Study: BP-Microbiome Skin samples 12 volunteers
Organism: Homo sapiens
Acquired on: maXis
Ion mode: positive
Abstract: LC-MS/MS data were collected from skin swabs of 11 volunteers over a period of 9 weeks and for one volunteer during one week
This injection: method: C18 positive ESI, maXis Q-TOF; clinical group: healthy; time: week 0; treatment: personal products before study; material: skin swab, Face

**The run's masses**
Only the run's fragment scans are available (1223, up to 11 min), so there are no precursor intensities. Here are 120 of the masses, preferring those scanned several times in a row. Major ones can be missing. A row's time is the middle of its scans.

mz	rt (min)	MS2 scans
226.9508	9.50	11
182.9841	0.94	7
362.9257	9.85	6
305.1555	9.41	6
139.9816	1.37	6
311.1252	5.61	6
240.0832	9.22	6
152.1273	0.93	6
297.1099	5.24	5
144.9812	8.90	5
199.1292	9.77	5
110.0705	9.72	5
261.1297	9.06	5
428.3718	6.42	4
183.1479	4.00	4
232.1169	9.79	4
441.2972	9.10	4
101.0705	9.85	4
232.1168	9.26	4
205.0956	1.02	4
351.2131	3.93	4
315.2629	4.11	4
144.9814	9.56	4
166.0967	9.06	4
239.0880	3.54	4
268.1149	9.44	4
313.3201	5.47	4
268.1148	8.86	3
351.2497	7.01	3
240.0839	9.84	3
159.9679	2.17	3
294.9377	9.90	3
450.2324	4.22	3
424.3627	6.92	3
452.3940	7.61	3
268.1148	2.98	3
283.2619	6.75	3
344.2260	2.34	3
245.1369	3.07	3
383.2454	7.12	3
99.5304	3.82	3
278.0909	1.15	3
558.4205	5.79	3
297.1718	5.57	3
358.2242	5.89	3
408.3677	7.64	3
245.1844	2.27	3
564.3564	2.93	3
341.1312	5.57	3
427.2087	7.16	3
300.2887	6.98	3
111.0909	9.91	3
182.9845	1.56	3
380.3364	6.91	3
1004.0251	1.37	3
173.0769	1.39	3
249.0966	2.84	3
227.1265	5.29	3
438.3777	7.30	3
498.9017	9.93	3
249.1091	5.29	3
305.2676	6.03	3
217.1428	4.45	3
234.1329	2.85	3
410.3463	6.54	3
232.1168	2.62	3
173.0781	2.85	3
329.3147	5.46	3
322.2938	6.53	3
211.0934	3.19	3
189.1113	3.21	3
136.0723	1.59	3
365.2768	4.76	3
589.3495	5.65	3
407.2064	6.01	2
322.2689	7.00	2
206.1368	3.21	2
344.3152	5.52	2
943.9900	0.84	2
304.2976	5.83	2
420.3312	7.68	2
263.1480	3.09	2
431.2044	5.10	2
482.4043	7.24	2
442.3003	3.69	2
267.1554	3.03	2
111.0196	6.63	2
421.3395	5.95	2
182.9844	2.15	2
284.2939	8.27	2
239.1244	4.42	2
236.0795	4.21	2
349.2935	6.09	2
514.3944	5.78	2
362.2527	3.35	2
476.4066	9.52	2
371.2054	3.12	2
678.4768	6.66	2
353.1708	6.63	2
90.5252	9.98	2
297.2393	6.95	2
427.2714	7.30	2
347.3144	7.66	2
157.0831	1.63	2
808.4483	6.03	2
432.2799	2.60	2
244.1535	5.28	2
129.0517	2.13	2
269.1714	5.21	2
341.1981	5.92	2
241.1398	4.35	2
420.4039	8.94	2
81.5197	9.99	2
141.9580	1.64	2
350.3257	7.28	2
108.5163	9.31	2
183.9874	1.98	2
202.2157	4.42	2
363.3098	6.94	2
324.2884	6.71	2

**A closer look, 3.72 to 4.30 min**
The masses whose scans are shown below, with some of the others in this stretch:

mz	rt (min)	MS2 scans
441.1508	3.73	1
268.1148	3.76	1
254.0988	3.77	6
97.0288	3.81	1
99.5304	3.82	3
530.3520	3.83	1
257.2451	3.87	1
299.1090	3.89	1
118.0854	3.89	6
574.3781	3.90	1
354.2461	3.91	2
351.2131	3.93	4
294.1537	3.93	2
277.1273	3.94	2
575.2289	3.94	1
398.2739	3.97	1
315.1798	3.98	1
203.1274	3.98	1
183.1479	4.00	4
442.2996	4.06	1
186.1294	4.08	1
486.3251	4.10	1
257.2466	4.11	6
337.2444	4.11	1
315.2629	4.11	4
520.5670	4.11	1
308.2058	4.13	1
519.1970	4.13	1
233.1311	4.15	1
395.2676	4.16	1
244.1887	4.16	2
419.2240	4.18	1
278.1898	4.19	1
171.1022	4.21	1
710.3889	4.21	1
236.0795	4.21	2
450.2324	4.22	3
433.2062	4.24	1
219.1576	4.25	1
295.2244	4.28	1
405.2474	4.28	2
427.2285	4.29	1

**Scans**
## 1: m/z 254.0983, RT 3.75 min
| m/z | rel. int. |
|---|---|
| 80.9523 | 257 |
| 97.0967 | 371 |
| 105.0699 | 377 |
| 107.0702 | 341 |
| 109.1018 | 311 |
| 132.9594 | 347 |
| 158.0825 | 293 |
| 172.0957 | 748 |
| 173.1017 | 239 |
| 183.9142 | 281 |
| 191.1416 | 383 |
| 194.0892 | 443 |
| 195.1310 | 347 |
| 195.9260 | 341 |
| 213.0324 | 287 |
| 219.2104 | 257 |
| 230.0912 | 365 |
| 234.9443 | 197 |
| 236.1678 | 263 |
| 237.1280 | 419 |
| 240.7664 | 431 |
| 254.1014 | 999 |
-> Low-mass fragments fit 109.1018 C8H13+, 107.0702 C4H11O3+.

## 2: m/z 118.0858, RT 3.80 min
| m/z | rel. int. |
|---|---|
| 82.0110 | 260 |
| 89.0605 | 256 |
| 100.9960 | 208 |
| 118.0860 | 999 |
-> Ion formula probably C5H12NO2+.

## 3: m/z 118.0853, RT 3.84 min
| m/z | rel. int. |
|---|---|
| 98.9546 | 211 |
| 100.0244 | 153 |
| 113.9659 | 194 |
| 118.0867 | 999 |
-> Ion formula probably C5H12NO2+. This scan alone may not settle the call.

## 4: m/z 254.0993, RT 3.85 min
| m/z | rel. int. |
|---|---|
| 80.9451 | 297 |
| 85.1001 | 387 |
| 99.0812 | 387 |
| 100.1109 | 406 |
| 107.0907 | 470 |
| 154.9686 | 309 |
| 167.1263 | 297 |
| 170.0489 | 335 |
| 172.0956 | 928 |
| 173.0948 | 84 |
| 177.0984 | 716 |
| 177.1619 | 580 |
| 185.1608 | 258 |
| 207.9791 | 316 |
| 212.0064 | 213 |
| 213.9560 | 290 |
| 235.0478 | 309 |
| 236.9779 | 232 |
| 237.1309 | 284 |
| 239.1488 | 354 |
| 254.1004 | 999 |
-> Low-mass fragments fit 100.1109 C6H14N+, 85.1001 C6H13+.

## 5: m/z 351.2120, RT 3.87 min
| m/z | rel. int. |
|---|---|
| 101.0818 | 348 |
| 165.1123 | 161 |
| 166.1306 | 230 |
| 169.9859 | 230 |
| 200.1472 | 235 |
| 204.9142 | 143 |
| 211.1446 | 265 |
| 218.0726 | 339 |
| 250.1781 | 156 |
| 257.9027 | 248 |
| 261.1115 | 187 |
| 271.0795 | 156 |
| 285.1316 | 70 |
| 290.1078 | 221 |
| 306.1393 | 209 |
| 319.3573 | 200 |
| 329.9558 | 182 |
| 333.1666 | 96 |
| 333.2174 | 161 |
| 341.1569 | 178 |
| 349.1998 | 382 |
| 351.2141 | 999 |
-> Ion formula probably C18H32NaO5+. This ion alone may not settle the call. Much of the strong signal is not assigned to this ion.

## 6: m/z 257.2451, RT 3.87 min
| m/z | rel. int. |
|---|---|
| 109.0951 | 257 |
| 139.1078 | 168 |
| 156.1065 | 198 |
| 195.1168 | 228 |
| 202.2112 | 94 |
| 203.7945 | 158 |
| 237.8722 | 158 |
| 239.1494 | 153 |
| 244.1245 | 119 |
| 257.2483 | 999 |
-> Ion formula probably C16H33O2+. This scan alone may not settle the call. Much of the strong signal is not assigned to this ion.

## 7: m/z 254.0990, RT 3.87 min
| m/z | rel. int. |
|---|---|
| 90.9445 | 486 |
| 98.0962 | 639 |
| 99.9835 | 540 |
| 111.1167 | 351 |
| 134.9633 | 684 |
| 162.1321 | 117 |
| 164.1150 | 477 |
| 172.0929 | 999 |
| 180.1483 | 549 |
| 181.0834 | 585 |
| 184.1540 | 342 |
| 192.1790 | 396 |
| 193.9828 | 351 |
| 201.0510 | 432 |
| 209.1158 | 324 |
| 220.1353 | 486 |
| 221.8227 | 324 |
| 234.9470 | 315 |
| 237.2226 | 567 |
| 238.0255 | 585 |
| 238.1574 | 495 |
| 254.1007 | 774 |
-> Low-mass fragments fit 98.0962 C6H12N+.

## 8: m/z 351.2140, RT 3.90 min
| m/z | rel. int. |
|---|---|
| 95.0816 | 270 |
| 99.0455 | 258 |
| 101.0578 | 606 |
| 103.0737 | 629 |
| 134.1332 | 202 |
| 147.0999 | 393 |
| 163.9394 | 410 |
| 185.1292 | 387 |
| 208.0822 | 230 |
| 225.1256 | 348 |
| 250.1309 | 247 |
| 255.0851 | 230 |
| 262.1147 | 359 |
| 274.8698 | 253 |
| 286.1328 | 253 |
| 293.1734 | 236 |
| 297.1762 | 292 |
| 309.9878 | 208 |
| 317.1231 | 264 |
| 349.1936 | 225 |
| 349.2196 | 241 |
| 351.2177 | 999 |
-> Ion formula probably C20H31O5+. This scan alone may not settle the call. Much of the strong signal is not assigned to this ion.

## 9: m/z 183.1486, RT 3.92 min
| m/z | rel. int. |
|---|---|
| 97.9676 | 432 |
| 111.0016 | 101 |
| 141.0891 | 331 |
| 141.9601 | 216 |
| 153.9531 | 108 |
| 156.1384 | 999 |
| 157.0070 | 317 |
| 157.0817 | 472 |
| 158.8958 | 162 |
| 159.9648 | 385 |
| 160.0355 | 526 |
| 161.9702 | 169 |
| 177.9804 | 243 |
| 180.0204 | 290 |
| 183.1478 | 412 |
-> Ion formula probably C10H19N2O+. This scan alone may not settle the call. Much of the strong signal is not assigned to this ion.

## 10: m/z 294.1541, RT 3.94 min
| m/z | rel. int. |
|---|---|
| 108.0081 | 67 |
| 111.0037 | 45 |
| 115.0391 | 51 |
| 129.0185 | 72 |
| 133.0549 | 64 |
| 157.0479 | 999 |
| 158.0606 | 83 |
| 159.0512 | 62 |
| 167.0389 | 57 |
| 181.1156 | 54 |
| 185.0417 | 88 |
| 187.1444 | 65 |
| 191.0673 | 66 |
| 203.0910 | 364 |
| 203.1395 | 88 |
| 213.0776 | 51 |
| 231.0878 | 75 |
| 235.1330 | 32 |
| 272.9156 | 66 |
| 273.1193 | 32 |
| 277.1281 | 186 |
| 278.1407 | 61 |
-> [M+NH4]+ of C12H20O7; a weak lead is Triethyl citrate, CCOC(=O)CC(O)(CC(=O)OCC)C(=O)OCC or something close to it.
Peak formulas, by exact mass: 115.0391 = C5H7O3+; 129.0185 = C5H5O4+; 157.0479 = C7H9O4+; 158.0606 = C10H8NO+; 203.0910 = C9H15O5+ (C3H9NO2 lost); 231.0878 = C10H15O6+; 277.1281 = C12H21O7+ (NH3 lost)
Chance of each structure for C12H20O7 [M+NH4]+: Triethyl citrate, CCOC(=O)CC(O)(CC(=O)OCC)C(=O)OCC, p=0.43; CCOC(=O)C1OC(C)(OCC)OC1C(=O)OCC, p=0.12; CCOC(=O)C(O)C1CCC(C(O)C(=O)OCC)O1, p=0.08; triethyl 1-hydroxypropane-1,2,3-tricarboxylate, CCOC(=O)CC(C(=O)OCC)C(O)C(=O)OCC, p=0.07; diethyl 3-hydroxy-3-(2-methoxyacetyl)pentanedioate, CCOC(=O)CC(O)(CC(=O)OCC)C(=O)COC, p=0.05; none of these, p=0.25

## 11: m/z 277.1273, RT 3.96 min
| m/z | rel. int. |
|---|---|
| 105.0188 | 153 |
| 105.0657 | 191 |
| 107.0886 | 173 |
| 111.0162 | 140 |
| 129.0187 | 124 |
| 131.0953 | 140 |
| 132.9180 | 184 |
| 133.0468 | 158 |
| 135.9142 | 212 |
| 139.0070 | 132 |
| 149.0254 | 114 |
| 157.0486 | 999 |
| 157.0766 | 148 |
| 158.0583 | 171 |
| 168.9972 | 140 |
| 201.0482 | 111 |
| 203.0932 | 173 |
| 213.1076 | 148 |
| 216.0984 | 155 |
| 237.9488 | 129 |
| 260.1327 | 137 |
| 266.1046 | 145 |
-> Comes out with scan 10, and together they fit one molecule, C12H20O7, as [M+NH4]+ there and [M+H]+ here. [M+H]+ of C12H20O7; best candidate, uncertain: Triethyl citrate, CCOC(=O)CC(O)(CC(=O)OCC)C(=O)OCC. Much of the strong signal is not assigned to this ion.

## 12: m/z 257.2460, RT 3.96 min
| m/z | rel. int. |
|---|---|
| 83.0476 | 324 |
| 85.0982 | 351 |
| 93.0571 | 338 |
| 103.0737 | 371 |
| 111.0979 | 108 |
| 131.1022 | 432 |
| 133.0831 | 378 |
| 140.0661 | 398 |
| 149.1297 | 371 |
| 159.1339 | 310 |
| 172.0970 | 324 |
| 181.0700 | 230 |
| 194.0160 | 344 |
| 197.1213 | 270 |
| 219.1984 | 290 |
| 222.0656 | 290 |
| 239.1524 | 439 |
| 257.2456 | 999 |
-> Ion formula probably C16H33O2+. This scan alone may not settle the call. Much of the strong signal is not assigned to this ion.

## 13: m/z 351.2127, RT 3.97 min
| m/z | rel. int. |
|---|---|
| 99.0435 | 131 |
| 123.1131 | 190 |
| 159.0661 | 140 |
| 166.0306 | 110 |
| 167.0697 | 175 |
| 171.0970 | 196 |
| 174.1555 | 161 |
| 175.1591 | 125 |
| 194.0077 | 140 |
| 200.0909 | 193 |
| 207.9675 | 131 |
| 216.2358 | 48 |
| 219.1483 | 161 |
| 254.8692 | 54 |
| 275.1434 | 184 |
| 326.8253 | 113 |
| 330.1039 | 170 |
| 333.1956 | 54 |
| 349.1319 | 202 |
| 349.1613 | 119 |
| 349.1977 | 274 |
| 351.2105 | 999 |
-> Ion formula probably C18H32NaO5+. This ion alone may not settle the call.

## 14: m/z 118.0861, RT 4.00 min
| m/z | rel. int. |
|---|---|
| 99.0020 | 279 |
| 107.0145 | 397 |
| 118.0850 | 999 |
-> The ion is C5H12NO2+. This scan alone may not settle the call.

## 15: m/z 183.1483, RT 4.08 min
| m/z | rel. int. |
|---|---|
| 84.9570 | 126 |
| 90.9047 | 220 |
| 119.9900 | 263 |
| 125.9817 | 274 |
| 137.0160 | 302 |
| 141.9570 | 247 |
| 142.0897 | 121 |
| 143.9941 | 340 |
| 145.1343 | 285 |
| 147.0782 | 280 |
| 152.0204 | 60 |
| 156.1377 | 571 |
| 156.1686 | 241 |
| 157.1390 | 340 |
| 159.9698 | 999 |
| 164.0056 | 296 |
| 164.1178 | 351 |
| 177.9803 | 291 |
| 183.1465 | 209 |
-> The ion is C10H19N2O+. This scan alone may not settle the call. Much of the strong signal is not assigned to this ion.

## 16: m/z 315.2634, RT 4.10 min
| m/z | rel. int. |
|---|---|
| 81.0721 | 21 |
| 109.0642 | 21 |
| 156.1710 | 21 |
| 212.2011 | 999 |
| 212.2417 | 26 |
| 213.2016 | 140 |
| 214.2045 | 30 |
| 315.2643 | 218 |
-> [M+H]+ of C17H34N2O3; best candidate, uncertain: 2-[3-(decanoylamino)propyl-dimethylazaniumyl]acetate, CCCCCCCCCC(=O)NCCC[N+](C)(C)CC(=O)[O-].
Peak formulas, by exact mass: 212.2011 = C13H26NO+; 315.2643 = C17H35N2O3+ (precursor)
Chance of each structure for C17H34N2O3 [M+H]+: 2-[3-(decanoylamino)propyl-dimethylazaniumyl]acetate, CCCCCCCCCC(=O)NCCC[N+](C)(C)CC(=O)[O-], p=0.51; none of these, p=0.49

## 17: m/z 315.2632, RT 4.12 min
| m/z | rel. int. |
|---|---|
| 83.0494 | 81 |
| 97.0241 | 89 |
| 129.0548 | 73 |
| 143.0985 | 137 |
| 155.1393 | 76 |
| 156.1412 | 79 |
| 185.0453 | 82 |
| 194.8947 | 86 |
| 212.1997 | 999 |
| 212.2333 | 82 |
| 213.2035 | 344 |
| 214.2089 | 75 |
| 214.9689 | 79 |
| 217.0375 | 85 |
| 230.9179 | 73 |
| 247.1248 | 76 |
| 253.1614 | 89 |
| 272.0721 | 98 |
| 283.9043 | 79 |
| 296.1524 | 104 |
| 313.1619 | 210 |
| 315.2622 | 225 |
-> The ion is C17H35N2O3+. This scan alone may not settle the call.
Peak formulas, by exact mass: 83.0494 = C5H7O+; 129.0548 = C6H9O3+; 212.1997 = C13H26NO+; 315.2622 = C17H35N2O3+ (precursor)
Chance of each structure for C17H34N2O3 [M+H]+: 2-[3-(decanoylamino)propyl-dimethylazaniumyl]acetate, CCCCCCCCCC(=O)NCCC[N+](C)(C)CC(=O)[O-], p=0.47; none of these, p=0.53

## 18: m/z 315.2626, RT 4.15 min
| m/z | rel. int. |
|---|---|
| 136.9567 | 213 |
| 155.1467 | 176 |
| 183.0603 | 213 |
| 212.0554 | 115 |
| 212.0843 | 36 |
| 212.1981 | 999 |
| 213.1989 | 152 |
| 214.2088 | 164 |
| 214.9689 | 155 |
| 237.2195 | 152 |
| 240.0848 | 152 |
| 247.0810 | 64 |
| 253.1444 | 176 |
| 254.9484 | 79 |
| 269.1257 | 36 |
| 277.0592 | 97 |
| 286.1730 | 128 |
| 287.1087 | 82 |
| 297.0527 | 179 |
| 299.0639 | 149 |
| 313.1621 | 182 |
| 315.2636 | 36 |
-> The ion is C17H35N2O3+. This scan alone may not settle the call. Much of the strong signal is not assigned to this ion.

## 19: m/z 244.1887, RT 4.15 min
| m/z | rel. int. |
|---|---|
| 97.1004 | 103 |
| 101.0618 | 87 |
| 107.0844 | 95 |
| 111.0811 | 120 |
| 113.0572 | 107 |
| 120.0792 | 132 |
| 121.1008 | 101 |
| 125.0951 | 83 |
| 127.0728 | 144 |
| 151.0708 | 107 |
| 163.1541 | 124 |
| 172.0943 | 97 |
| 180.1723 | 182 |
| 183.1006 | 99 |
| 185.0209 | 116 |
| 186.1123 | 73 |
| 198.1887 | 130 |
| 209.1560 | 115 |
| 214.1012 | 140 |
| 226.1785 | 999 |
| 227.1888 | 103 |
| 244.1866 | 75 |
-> The ion is C13H26NO3+. This scan alone may not settle the call.
Peak formulas, by exact mass: 97.1004 = C7H13+; 107.0844 = C8H11+; 111.0811 = C7H11O+; 120.0792 = C8H10N+; 121.1008 = C9H13+; 125.0951 = C8H13O+; 186.1123 = C9H16NO3+ (C4H10 lost); 226.1785 = C13H24NO2+ (H2O lost)

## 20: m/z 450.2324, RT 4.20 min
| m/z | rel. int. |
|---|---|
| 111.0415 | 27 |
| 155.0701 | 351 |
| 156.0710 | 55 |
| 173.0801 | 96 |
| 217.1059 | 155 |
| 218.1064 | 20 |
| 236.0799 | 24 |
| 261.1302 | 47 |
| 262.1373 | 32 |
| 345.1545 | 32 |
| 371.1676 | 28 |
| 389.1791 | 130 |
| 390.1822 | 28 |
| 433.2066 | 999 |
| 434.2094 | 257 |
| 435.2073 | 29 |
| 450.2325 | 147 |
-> [M+NH4]+ of C20H32O10, probably 1,4,7,14,17,20-hexaoxacyclohexacosane-8,13,21,26-tetrone, O=C1CCCCC(=O)OCCOCCOC(=O)CCCCC(=O)OCCOCCO1.
Peak formulas, by exact mass: 155.0701 = C8H11O3+; 173.0801 = C8H13O4+; 217.1059 = C10H17O5+; 389.1791 = C18H29O9+ (C2H7NO lost); 433.2066 = C20H33O10+ (NH3 lost); 450.2325 = C20H36NO10+ (precursor)
Chance of each structure for C20H32O10 [M+NH4]+: 1,4,7,14,17,20-hexaoxacyclohexacosane-8,13,21,26-tetrone, O=C1CCCCC(=O)OCCOCCOC(=O)CCCCC(=O)OCCOCCO1, p=0.71; none of these, p=0.29

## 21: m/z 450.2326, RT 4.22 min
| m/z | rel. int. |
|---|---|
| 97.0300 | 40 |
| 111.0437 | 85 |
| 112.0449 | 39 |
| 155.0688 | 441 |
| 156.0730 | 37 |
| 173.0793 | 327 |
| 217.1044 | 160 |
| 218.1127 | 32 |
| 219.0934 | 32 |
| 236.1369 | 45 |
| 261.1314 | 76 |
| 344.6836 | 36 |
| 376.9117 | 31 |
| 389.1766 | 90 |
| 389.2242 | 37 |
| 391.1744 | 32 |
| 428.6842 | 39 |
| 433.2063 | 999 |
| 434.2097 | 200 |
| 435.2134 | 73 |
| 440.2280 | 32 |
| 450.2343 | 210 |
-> [M+NH4]+ of C20H32O10, probably 1,4,7,14,17,20-hexaoxacyclohexacosane-8,13,21,26-tetrone, O=C1CCCCC(=O)OCCOCCOC(=O)CCCCC(=O)OCCOCCO1. Likely class: Carboxylic acids and derivatives.
Peak formulas, by exact mass: 111.0437 = C6H7O2+; 155.0688 = C8H11O3+; 173.0793 = C8H13O4+; 261.1314 = C12H21O6+; 389.1766 = C18H29O9+ (C2H7NO lost); 433.2063 = C20H33O10+ (NH3 lost); 450.2343 = C20H36NO10+ (precursor)
Chance of each structure for C20H32O10 [M+NH4]+: 1,4,7,14,17,20-hexaoxacyclohexacosane-8,13,21,26-tetrone, O=C1CCCCC(=O)OCCOCCOC(=O)CCCCC(=O)OCCOCCO1, p=0.71; none of these, p=0.29

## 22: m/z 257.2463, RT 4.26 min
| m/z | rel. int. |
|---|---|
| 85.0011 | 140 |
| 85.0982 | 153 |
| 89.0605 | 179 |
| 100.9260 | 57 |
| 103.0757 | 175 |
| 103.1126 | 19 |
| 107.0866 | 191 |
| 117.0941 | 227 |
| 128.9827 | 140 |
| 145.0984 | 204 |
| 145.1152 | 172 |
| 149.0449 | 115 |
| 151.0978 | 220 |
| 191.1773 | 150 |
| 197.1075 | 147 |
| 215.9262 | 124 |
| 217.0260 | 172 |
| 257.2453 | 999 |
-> Ion formula probably C16H33O2+. This scan alone may not settle the call.

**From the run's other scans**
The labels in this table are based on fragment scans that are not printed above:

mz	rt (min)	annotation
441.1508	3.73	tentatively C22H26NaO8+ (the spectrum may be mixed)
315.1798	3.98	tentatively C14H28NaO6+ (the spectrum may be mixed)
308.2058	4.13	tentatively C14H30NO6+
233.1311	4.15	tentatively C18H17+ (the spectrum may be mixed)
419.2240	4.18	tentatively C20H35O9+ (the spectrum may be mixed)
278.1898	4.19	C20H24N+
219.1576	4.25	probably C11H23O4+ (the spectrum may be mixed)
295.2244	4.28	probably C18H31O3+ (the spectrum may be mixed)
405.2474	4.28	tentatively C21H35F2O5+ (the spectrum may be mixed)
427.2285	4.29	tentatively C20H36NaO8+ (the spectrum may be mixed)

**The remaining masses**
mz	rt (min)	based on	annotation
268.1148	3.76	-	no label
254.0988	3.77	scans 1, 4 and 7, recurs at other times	no label (perhaps background, or a peak's tail)
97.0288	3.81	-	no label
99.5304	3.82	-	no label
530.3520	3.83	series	likely an ethoxylated polymer, one of a series 44.026 Da apart in neutral mass
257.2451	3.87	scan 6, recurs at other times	tentatively C16H33O2+ (the spectrum may be mixed) (perhaps background, or a peak's tail)
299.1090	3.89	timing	probably [M+Na]+ of the molecule that gives 277.1273 (tentatively Triethyl citrate), usually a lab contaminant
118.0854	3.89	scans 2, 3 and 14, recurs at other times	tentatively C5H12NO2+ (perhaps background, or a peak's tail)
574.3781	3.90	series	likely an ethoxylated polymer, one of a series 44.026 Da apart in neutral mass
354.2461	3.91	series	likely an ethoxylated polymer, one of a series 44.026 Da apart in neutral mass
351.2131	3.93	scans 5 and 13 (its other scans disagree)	tentatively C18H32NaO5+ (the spectrum may be mixed)
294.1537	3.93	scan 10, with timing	probably [M+NH4]+ of the molecule that gives 277.1273 (tentatively Triethyl citrate), usually a lab contaminant
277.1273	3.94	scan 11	tentatively Triethyl citrate, C12H20O7 [M+H]+ (the spectrum may be mixed), usually a lab contaminant
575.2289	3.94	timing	probably [2M+Na]+ of the molecule that gives 277.1273 (tentatively Triethyl citrate), usually a lab contaminant
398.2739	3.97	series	likely an ethoxylated polymer, one of a series 44.026 Da apart in neutral mass
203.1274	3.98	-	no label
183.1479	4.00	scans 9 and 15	tentatively C10H19N2O+ (the spectrum may be mixed)
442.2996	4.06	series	likely an ethoxylated polymer, one of a series 44.026 Da apart in neutral mass
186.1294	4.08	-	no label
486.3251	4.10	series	likely an ethoxylated polymer, one of a series 44.026 Da apart in neutral mass
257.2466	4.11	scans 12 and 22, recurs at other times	tentatively C16H33O2+ (the spectrum may be mixed) (perhaps background, or a peak's tail)
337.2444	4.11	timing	probably [M+Na]+ of the molecule that gives 315.2629 (C17H34N2O3), usually a lab contaminant
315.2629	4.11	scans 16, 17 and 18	tentatively 2-[3-(decanoylamino)propyl-dimethylazaniumyl]acetate, C17H34N2O3 [M+H]+, usually a lab contaminant
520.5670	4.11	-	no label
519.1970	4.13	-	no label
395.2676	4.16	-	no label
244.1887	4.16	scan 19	probably C13H26NO3+
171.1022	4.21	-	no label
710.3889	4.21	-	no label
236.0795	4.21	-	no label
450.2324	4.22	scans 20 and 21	likely 1,4,7,14,17,20-hexaoxacyclohexacosane-8,13,21,26-tetrone, C20H32O10 [M+NH4]+, usually a lab contaminant
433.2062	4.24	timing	probably [M+H]+ of the molecule that gives 450.2324 (C20H32O10), usually a lab contaminant

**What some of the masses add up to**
- At 3.94 min, 4 masses probably come from one molecule, tentatively Triethyl citrate (C12H20O7), usually a lab contaminant: 277.1273 [M+H]+, 299.1090 [M+Na]+, 294.1537 [M+NH4]+ and 575.2289 [2M+Na]+.
- At 4.11 min, 2 masses probably come from one molecule, tentatively 2-[3-(decanoylamino)propyl-dimethylazaniumyl]acetate (C17H34N2O3), usually a lab contaminant: 315.2629 [M+H]+ and 337.2444 [M+Na]+.
- At 4.22 min, 2 masses probably come from one molecule, likely 1,4,7,14,17,20-hexaoxacyclohexacosane-8,13,21,26-tetrone (C20H32O10), usually a lab contaminant: 450.2324 [M+NH4]+ and 433.2062 [M+H]+.